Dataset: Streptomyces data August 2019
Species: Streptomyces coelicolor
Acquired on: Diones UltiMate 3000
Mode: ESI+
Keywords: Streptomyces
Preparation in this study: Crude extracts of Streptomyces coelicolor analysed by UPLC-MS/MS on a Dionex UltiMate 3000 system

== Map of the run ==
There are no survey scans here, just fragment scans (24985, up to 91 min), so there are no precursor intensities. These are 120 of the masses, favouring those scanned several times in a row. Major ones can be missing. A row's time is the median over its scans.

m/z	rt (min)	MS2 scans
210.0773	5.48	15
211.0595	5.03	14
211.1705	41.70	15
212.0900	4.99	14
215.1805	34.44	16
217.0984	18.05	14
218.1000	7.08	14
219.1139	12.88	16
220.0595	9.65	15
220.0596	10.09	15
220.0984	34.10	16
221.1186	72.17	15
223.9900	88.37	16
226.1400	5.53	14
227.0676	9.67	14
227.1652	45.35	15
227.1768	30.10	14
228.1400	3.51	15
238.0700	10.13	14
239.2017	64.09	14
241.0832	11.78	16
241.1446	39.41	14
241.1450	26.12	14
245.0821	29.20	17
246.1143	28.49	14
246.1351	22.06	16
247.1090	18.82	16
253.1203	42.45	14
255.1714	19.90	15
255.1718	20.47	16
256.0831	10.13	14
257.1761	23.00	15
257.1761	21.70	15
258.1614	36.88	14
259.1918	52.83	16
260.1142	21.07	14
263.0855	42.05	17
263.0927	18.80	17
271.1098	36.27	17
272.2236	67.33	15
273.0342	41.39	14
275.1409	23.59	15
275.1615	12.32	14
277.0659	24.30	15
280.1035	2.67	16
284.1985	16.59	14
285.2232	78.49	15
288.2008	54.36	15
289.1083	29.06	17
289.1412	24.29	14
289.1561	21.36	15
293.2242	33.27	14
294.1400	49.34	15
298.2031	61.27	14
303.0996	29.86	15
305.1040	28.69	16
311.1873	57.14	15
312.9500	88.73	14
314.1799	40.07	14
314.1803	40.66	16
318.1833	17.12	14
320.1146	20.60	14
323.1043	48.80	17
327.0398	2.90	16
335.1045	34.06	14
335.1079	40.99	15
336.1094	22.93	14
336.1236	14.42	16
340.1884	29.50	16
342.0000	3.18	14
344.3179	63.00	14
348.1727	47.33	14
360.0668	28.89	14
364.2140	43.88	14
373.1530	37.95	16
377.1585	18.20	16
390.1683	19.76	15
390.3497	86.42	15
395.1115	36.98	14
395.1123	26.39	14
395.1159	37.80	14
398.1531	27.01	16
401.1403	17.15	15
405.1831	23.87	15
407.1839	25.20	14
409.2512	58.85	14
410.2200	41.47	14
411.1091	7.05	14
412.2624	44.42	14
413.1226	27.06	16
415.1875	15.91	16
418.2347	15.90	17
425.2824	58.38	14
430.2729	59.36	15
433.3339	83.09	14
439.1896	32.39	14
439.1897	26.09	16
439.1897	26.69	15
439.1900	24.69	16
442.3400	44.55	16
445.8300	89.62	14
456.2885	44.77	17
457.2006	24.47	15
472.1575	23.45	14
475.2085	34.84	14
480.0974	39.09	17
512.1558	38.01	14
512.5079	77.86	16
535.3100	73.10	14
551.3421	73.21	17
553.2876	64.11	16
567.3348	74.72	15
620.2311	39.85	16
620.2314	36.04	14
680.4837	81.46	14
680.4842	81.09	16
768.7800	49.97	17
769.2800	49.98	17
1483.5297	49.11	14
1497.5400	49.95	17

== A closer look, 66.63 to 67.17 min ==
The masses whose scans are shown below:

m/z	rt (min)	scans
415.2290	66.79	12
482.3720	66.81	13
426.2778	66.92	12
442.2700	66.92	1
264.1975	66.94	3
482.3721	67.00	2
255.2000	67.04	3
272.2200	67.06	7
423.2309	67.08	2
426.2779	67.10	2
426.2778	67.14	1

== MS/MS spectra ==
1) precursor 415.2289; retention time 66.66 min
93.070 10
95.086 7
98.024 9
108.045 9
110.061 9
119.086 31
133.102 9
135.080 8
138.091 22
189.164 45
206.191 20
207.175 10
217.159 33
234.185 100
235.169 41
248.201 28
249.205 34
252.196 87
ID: Ion formula probably C20H35N2O5S+. Estimated probability 0.71.

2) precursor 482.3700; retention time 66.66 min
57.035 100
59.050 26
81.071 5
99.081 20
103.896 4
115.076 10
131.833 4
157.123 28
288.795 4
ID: Likely formula C24H48O8 ([M+NH4]+, ion C24H52NO8+). Estimated probability 0.86. Likely class: Organooxygen compounds.
Chance of each structure for C24H48O8 [M+NH4]+:
0.22 C=CCOCC(C)OCC(C)OCC(C)OCC(C)OCC(C)OCC(C)OCC(C)O (in silico)
0.78 none of these

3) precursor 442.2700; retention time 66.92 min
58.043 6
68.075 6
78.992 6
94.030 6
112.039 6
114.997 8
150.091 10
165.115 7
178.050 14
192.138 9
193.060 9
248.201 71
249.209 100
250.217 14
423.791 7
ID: Fragments with one fitting formula: 112.039 C5H6NO2+, 94.030 C5H4NO+.

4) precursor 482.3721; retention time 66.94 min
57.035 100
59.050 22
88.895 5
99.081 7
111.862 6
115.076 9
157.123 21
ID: Likely formula C24H48O8 ([M+NH4]+, ion C24H52NO8+). Estimated probability 0.85. Likely class: Organooxygen compounds.
Chance of each structure for C24H48O8 [M+NH4]+:
0.22 C=CCOCC(C)OCC(C)OCC(C)OCC(C)OCC(C)OCC(C)OCC(C)O (in silico)
0.78 none of these

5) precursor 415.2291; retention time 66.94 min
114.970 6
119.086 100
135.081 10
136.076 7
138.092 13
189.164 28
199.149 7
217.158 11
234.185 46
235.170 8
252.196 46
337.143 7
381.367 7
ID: Ion formula probably C20H35N2O5S+. A better scan would help confirm this. Estimated probability 0.69.

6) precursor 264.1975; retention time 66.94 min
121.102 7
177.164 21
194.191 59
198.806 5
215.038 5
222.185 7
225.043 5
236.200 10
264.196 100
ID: Likely formula C16H25NO2 ([M+H]+, ion C16H26NO2+). Estimated probability 0.75.

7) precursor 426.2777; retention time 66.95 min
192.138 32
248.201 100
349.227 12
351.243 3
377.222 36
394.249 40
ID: Neutral losses: CH4O to 394.249. Likely formula C25H35N3O3 ([M+H]+, ion C25H36N3O3+). Estimated probability 0.89.

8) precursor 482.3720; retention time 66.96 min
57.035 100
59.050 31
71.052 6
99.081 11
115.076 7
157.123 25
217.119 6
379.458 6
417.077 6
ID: Fragments with one fitting formula: 157.123 C9H17O2+, 99.081 C6H11O+, 59.050 C3H7O+.

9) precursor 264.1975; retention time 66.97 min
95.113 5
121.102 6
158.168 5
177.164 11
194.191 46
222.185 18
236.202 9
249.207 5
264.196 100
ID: Neutral losses: CO to 236.202, C2H2O to 222.185. Likely formula C16H25NO2 ([M+H]+, ion C16H26NO2+). Estimated probability 0.74.

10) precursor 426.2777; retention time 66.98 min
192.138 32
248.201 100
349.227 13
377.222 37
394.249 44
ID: Neutral losses: CH4O to 394.249. Likely formula C25H35N3O3 ([M+H]+, ion C25H36N3O3+). Estimated probability 0.89.

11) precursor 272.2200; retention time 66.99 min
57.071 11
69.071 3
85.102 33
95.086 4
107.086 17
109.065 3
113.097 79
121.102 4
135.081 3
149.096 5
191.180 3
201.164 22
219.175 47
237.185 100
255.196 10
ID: Fragments with one fitting formula: 57.071 C4H9+.

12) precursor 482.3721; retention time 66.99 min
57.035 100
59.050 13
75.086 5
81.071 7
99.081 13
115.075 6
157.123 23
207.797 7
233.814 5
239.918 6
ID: Likely formula C24H48O8 ([M+NH4]+, ion C24H52NO8+). Estimated probability 0.85. Likely class: Organooxygen compounds.
Chance of each structure for C24H48O8 [M+NH4]+:
0.22 C=CCOCC(C)OCC(C)OCC(C)OCC(C)OCC(C)OCC(C)OCC(C)O (in silico)
0.78 none of these

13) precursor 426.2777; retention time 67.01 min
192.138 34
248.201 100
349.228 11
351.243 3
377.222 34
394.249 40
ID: Neutral losses: CH4O to 394.249. Likely formula C25H35N3O3 ([M+H]+, ion C25H36N3O3+). Estimated probability 0.89.

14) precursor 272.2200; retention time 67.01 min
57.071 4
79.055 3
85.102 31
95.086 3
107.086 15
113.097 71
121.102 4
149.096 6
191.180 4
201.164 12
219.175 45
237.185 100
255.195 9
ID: Not annotated.

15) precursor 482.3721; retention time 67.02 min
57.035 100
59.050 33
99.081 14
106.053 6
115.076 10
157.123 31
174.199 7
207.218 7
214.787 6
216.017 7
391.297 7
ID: Likely formula C24H48O8 ([M+NH4]+, ion C24H52NO8+). Estimated probability 0.84. Likely class: Organooxygen compounds.
Chance of each structure for C24H48O8 [M+NH4]+:
0.22 C=CCOCC(C)OCC(C)OCC(C)OCC(C)OCC(C)OCC(C)OCC(C)O (in silico)
0.78 none of these

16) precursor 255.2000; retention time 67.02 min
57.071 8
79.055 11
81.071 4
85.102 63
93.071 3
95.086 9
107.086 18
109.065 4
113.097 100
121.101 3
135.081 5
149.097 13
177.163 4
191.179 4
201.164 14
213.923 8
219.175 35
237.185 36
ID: Unknown.

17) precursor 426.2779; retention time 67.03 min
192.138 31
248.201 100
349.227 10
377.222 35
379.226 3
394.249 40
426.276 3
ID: Neutral losses: CH4O to 394.249. Likely formula C25H35N3O3 ([M+H]+, ion C25H36N3O3+). Estimated probability 0.89.

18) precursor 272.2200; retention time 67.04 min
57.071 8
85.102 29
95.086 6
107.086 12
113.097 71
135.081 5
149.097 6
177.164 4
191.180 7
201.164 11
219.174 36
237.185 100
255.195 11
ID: Fragments with one fitting formula: 57.071 C4H9+.

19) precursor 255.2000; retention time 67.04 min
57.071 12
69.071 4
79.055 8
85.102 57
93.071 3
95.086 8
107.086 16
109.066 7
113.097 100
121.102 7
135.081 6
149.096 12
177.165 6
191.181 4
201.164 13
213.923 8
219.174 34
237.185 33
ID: No confident match or formula.

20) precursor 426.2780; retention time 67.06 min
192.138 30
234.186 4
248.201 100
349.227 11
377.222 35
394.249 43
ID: Neutral losses: CH4O to 394.249. Likely formula C25H35N3O3 ([M+H]+, ion C25H36N3O3+). Estimated probability 0.89.

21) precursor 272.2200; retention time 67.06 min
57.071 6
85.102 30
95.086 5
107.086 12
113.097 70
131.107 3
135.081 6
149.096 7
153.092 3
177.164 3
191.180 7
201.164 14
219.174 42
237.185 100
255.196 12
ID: Fragments with one fitting formula: 57.071 C4H9+.

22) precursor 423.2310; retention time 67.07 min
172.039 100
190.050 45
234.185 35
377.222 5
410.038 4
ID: Ion formula probably C25H31N2O4+. Estimated probability 0.75.

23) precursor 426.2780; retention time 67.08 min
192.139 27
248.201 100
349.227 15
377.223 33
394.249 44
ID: Neutral losses: CH4O to 394.249. Likely formula C25H35N3O3 ([M+H]+, ion C25H36N3O3+). Estimated probability 0.89.

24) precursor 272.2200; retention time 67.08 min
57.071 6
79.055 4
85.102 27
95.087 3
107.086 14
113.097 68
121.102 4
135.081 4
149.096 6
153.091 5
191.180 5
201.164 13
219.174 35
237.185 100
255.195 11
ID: Fragments with one fitting formula: 57.071 C4H9+.

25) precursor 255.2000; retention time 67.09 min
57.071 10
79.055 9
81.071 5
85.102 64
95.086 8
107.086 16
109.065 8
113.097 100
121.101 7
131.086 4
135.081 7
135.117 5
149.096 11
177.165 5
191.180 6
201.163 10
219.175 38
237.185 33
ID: No annotation.

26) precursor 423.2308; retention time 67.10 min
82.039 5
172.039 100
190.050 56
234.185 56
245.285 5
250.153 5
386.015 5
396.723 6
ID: Ion formula probably C25H31N2O4+. Estimated probability 0.75.

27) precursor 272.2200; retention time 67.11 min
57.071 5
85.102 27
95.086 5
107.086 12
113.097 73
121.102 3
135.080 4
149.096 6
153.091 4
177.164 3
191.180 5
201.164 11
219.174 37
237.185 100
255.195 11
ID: No confident match or formula.

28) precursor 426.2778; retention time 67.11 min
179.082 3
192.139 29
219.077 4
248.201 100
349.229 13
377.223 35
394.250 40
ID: Neutral losses: CH4O to 394.250. Likely formula C25H35N3O3 ([M+H]+, ion C25H36N3O3+). Estimated probability 0.88.

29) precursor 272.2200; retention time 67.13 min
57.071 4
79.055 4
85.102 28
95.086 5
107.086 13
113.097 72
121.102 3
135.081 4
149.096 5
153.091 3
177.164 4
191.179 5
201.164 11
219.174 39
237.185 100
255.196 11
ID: No annotation.

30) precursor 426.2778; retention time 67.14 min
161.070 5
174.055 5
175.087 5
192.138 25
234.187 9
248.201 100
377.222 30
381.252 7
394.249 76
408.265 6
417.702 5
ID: Neutral losses: CH4O to 394.249. Likely formula C25H35N3O3 ([M+H]+, ion C25H36N3O3+). Estimated probability 0.86.

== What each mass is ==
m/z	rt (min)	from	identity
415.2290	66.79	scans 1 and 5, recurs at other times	tentatively C20H35N2O5S+ (perhaps background, or a peak's tail)
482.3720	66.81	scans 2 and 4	probably C24H48O8 [M+NH4]+
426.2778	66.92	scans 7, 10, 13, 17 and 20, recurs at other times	probably C25H35N3O3 [M+H]+ (perhaps background, or a peak's tail)
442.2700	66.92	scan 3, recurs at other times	unassigned (perhaps background, or a peak's tail)
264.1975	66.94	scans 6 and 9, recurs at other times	probably C16H25NO2 [M+H]+ (perhaps background, or a peak's tail)
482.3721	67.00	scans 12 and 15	probably C24H48O8 [M+NH4]+
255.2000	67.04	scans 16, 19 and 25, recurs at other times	unassigned (perhaps background, or a peak's tail)
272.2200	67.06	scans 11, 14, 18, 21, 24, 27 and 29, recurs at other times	unassigned (perhaps background, or a peak's tail)
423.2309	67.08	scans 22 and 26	tentatively C25H31N2O4+
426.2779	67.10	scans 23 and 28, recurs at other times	probably C25H35N3O3 [M+H]+ (perhaps background, or a peak's tail)
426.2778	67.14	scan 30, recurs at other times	probably C25H35N3O3 [M+H]+ (perhaps background, or a peak's tail)